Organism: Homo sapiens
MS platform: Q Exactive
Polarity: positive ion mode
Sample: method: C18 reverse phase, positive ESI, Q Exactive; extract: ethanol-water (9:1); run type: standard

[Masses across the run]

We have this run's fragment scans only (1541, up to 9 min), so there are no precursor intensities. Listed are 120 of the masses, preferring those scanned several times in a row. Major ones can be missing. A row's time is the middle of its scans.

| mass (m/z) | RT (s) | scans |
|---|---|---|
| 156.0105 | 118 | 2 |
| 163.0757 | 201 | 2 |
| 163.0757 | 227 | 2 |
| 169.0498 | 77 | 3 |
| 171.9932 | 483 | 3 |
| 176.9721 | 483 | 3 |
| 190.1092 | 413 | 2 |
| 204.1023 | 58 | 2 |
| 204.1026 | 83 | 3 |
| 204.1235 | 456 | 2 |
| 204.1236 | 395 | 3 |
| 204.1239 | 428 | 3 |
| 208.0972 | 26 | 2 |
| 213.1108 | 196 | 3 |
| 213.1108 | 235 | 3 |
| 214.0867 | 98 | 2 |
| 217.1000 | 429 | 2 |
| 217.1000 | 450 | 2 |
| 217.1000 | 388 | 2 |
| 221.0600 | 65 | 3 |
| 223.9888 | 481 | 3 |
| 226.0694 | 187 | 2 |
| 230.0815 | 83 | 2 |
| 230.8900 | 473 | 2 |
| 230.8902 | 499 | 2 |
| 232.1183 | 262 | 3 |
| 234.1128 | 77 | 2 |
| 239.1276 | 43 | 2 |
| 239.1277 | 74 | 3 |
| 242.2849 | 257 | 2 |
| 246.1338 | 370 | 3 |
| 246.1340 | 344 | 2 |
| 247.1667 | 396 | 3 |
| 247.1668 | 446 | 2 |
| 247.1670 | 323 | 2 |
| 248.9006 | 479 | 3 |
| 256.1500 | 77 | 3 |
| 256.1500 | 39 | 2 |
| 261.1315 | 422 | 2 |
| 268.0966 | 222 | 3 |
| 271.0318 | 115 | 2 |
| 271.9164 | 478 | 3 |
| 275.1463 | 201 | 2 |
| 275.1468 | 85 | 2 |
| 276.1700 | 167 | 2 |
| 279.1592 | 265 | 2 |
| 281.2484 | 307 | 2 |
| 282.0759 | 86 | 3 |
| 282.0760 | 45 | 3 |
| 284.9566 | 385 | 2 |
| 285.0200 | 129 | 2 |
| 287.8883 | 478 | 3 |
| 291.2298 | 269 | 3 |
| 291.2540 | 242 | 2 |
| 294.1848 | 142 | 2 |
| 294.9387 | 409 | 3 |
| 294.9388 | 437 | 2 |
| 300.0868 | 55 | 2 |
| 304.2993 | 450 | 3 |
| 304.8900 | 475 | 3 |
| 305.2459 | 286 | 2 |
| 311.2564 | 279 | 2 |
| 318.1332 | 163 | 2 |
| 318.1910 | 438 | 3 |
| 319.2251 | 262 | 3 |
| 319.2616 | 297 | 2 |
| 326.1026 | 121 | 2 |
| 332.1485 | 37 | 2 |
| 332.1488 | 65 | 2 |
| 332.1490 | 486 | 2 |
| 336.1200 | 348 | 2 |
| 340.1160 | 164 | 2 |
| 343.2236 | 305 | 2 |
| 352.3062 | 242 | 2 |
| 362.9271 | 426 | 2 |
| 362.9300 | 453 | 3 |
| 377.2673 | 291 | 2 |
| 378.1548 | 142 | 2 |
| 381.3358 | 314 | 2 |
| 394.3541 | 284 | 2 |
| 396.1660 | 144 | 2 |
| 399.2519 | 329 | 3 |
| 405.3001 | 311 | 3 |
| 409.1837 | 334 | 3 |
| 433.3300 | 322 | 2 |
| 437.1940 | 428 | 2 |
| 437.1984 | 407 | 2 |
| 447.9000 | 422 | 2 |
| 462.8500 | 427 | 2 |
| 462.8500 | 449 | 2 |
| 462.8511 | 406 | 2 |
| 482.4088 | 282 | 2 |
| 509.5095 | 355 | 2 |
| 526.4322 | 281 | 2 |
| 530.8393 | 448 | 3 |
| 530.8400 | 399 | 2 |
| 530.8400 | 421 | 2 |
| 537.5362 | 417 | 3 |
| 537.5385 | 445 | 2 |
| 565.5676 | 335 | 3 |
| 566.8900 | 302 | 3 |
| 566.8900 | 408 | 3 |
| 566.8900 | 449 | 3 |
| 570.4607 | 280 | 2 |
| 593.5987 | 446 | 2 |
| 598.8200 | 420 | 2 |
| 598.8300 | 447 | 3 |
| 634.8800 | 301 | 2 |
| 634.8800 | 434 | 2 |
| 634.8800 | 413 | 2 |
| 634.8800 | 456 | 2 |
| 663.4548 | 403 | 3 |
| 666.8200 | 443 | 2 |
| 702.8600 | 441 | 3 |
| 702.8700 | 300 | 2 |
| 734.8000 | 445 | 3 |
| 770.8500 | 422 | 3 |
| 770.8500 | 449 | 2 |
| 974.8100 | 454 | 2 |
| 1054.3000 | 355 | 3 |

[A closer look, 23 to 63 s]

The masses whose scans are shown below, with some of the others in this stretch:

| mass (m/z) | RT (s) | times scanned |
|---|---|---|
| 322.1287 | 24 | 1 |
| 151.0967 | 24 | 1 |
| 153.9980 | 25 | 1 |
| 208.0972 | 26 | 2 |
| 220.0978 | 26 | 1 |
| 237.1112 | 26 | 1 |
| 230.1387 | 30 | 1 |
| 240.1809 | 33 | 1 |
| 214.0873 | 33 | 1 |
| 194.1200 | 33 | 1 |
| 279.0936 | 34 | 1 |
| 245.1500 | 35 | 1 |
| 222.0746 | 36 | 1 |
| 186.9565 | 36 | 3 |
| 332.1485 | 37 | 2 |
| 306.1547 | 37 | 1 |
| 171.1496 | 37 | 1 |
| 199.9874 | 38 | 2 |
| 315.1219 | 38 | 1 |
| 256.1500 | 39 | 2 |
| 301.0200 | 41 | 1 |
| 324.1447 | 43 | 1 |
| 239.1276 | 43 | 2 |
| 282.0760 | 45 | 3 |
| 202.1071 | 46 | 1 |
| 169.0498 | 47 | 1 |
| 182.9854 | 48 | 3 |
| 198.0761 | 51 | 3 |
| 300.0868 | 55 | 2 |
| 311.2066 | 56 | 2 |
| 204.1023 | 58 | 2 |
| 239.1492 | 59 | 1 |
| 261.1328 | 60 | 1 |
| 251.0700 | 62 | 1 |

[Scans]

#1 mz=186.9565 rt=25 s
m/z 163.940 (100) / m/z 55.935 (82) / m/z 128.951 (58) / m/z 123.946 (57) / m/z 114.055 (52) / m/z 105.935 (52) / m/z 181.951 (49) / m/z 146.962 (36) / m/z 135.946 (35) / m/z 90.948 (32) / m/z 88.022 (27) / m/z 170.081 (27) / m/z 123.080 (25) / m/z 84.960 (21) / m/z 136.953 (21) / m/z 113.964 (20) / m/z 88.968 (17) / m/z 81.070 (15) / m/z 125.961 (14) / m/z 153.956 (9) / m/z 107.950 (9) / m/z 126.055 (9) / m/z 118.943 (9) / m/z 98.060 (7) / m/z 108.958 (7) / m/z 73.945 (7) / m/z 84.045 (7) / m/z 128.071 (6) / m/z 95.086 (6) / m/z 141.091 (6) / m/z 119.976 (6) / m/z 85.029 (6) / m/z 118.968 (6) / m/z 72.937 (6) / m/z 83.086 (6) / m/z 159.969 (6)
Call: Likely inorganic or metal-containing ion.

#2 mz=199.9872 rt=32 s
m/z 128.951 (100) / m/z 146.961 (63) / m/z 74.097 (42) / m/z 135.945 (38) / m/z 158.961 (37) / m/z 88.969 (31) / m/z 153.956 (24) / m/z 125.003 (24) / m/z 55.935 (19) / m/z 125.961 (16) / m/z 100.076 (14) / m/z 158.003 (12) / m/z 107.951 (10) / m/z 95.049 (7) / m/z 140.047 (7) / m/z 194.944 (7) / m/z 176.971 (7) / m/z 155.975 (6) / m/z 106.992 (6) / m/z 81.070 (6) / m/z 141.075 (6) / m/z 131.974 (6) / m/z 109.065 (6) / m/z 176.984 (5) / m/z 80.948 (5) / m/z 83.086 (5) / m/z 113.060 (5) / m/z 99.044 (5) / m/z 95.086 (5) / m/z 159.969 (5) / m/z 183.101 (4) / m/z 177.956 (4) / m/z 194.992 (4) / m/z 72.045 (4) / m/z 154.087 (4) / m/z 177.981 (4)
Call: Likely inorganic or metal-containing ion.

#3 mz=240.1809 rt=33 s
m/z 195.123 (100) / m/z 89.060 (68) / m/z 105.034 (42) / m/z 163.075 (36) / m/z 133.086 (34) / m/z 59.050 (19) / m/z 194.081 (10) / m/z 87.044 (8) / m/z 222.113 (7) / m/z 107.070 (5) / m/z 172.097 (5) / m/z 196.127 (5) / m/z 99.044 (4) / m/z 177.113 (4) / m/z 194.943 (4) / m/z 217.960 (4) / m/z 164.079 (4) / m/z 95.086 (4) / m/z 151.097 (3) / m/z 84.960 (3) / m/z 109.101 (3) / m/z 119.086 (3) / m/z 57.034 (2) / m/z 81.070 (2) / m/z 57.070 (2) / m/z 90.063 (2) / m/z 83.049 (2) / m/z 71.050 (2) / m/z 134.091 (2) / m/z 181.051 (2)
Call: Precursor loses C2H7N to 195.123. Ion formula probably C10H26NO5+.
Structure candidates for C10H22O5 [M+NH4]+, most likely first:
- 26% 3,6,9,12-Tetraoxatetradecan-1-ol, CCOCCOCCOCCOCCO
- 5% Tetraglyme, COCCOCCOCCOCCOC
- 69% not listed

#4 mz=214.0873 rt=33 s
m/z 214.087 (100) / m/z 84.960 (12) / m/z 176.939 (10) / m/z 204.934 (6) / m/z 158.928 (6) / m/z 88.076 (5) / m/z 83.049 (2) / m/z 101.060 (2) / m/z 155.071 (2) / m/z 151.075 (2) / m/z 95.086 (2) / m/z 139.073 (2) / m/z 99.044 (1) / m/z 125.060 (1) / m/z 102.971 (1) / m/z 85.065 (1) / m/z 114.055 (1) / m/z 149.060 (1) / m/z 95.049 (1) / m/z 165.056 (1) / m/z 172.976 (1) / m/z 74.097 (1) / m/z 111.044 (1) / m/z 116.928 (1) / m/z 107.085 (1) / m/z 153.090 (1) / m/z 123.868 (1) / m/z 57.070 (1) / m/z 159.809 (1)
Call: Small ions: 88.076 C4H10NO+, 74.097 C4H12N+, 57.070 C4H9+.

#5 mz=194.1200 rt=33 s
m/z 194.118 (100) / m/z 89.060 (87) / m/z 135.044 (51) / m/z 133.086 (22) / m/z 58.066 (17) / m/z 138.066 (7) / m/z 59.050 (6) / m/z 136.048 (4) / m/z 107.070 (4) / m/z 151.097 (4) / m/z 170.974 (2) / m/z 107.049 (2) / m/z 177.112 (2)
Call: Peaks explained: 135.044 C8H7O2+, 59.050 C3H7O+, 58.066 C3H8N+. Ion formula probably C11H16NO2+.
Structure candidates for C11H16NO2 [M]+, most likely first:
- 27% (3-carboxyphenyl)methyl-trimethylazanium, C[N+](C)(C)Cc1cccc(C(=O)O)c1
- 5% (4-carboxyphenyl)methyl-trimethylazanium, C[N+](C)(C)Cc1ccc(C(=O)O)cc1
- 68% not listed

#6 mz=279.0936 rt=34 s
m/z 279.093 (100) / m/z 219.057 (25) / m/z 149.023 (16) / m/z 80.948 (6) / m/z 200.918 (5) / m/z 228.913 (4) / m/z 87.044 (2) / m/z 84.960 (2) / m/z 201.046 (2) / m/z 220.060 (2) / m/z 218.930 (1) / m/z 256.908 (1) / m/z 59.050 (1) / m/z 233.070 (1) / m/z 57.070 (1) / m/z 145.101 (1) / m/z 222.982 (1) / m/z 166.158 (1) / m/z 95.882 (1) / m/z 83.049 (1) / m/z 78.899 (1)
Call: The ion is C18H16OP+. This scan alone may not settle the call.

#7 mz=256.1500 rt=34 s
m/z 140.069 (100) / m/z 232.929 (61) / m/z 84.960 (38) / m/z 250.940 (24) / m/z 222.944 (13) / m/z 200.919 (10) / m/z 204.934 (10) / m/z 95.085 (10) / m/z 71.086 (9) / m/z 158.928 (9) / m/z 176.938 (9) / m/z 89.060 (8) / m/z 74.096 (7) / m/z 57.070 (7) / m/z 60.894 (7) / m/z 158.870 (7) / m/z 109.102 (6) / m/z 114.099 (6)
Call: Ion formula probably C11H23NNaO4+. Another ion of the same compound would help confirm this. Much of the strong signal is not assigned to this ion.

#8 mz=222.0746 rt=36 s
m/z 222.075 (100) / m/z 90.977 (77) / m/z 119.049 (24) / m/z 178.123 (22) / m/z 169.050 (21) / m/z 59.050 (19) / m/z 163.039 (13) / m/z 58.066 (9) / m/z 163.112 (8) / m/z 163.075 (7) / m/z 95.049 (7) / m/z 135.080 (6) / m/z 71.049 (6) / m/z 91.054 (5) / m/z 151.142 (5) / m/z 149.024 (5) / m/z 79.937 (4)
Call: The ion is C9H13NNaO4+. Another ion of the same compound would help confirm this.

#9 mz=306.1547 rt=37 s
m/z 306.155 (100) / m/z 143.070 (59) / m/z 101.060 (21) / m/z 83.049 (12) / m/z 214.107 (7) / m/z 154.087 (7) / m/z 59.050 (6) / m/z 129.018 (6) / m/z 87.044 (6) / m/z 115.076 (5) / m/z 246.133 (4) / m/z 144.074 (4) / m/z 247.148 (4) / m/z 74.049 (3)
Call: Small ions: 87.044 C4H7O2+, 59.050 C3H7O+. Candidate ion formulas, none certain: C13H24NO7+ 0.60.

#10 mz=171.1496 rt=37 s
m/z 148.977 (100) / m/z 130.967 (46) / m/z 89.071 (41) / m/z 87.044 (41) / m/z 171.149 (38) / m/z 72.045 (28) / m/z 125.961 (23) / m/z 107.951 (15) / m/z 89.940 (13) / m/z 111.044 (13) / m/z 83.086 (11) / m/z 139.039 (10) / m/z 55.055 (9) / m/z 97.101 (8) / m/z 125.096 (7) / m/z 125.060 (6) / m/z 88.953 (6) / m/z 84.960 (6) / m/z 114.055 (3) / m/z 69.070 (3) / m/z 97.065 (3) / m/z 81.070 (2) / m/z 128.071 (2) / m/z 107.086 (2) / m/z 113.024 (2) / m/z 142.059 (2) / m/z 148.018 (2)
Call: C9H19N2O+; most likely C9H18N2O as [M+H]+. No structure assigned. Much of the strong signal is not assigned to this ion.

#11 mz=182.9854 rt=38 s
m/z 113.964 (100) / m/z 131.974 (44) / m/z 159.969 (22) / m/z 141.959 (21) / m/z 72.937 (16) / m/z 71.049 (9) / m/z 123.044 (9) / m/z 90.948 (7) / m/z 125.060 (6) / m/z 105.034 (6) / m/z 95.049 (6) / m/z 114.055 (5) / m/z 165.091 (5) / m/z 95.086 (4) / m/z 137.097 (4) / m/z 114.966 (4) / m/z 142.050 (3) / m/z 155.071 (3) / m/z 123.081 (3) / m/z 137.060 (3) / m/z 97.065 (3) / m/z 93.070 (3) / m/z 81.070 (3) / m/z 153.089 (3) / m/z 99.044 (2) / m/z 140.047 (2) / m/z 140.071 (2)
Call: Reads as iron adduct ion (FeC5H7N2O2+). This scan alone may not settle the call.

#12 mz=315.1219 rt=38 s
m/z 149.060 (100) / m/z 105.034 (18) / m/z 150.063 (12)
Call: Likely Diethylene glycol dibenzoate, O=C(OCCOCCOC(=O)c1ccccc1)c1ccccc1 (C18H18O5, [M+H]+). This scan alone may not settle the call.
Structure candidates for C18H18O5 [M+H]+, most likely first:
- 76% Diethylene glycol dibenzoate, O=C(OCCOCCOC(=O)c1ccccc1)c1ccccc1
- 24% not listed

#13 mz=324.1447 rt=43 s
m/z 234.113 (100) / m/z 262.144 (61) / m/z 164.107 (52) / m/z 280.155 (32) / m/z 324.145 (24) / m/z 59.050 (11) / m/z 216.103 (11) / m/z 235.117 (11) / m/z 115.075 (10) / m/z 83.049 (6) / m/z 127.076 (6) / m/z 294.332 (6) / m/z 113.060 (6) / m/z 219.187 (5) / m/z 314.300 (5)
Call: Precursor loses CO2 to 280.155. Ion formula probably C16H22NO6+.

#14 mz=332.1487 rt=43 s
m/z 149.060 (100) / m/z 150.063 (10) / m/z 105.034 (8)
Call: Tentatively Diethylene glycol dibenzoate, O=C(OCCOCCOC(=O)c1ccccc1)c1ccccc1 (C18H18O5, [M+NH4]+).
Structure candidates for C18H18O5 [M+NH4]+, most likely first:
- 70% Diethylene glycol dibenzoate, O=C(OCCOCCOC(=O)c1ccccc1)c1ccccc1
- 30% not listed

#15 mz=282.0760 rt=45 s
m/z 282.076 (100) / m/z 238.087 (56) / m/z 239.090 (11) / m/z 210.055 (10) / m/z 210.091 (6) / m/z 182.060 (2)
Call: Precursor loses CO2 to 238.087. Assigned product ions: 238.087 C15H12NO2+, 210.091 C14H12NO+, 210.055 C13H8NO2+. C16H12NO4+; most likely C16H11NO4 as [M+H]+. No structure assigned.

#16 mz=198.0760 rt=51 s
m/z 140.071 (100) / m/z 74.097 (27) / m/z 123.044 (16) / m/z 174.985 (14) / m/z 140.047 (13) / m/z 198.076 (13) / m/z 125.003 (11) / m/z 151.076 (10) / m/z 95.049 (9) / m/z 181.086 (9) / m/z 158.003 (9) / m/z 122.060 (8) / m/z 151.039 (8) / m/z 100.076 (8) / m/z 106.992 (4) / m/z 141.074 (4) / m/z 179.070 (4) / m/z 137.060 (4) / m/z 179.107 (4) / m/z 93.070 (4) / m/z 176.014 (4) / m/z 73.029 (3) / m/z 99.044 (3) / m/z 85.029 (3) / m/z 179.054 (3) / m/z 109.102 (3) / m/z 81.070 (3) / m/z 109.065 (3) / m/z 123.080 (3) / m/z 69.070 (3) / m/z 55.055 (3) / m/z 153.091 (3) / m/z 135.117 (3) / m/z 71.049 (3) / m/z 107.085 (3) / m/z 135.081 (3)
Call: Precursor loses C2H5NO2 to 123.044. C9H12NO4+; most likely C9H11NO4 as [M+H]+. No structure assigned.

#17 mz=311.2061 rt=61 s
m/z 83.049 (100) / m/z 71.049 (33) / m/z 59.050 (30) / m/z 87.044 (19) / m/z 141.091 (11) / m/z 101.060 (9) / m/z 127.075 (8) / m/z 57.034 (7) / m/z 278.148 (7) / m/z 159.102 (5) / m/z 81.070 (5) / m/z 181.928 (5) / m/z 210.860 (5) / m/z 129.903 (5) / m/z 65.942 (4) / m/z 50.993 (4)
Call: Peaks explained: 141.091 C8H13O2+, 101.060 C5H9O2+, 87.044 C4H7O2+, 83.049 C5H7O+, 71.049 C4H7O+, 59.050 C3H7O+. Ion formula probably C14H31O7+.
Structure candidates for C14H30O7 [M+H]+, most likely first:
- 15% CC(O)COCC(CO)(COCC(C)O)COCC(C)O
- 85% not listed

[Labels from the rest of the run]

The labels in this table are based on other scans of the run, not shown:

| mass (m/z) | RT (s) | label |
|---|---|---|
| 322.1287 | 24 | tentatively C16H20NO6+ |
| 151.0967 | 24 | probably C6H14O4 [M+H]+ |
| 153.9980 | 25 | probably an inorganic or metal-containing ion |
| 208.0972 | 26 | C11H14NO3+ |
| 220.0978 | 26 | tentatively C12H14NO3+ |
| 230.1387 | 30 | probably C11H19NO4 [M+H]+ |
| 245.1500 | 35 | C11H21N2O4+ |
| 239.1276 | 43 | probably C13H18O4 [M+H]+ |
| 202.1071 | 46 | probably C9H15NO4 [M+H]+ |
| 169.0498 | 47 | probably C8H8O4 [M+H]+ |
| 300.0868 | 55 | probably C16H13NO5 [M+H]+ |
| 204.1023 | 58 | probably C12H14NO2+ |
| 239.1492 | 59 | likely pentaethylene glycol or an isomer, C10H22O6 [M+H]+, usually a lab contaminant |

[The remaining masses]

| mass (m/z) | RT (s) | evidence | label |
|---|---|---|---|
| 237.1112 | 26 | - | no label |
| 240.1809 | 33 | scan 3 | tentatively C10H26NO5+ |
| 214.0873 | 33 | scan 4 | no label |
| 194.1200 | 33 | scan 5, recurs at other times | tentatively C11H16NO2+ (perhaps background, or a peak's tail) |
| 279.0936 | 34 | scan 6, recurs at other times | probably C18H16OP+ (perhaps background, or a peak's tail) |
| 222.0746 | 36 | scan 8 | probably C9H13NNaO4+ |
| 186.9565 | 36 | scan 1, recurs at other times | probably an inorganic or metal-containing ion (perhaps background, or a peak's tail) |
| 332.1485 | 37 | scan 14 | tentatively Diethylene glycol dibenzoate, C18H18O5 [M+NH4]+, usually a lab contaminant |
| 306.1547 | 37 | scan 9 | no label |
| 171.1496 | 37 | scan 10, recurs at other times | probably C9H18N2O [M+H]+ (the spectrum may be mixed) (perhaps background, or a peak's tail) |
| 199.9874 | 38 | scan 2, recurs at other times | probably an inorganic or metal-containing ion (perhaps background, or a peak's tail) |
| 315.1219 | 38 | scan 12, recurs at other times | likely Diethylene glycol dibenzoate, C18H18O5 [M+H]+, usually a lab contaminant (perhaps background, or a peak's tail) |
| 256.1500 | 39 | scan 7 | tentatively C11H23NNaO4+ (the spectrum may be mixed) |
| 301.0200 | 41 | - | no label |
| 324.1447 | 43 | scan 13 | tentatively C16H22NO6+ |
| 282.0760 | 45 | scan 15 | probably C16H11NO4 [M+H]+ |
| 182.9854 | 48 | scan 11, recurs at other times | probably an iron adduct ion (perhaps background, or a peak's tail) |
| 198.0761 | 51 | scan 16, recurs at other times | probably C9H11NO4 [M+H]+ (perhaps background, or a peak's tail) |
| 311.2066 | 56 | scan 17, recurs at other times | tentatively C14H31O7+ (perhaps background, or a peak's tail) |
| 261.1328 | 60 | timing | probably [M+Na]+ of the molecule that gives 239.1492 (likely pentaethylene glycol or an isomer), usually a lab contaminant |
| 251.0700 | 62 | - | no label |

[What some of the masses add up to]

- At 59 s, 2 masses probably come from one molecule, likely pentaethylene glycol or an isomer (C10H22O6), usually a lab contaminant: 239.1492 [M+H]+ and 261.1328 [M+Na]+.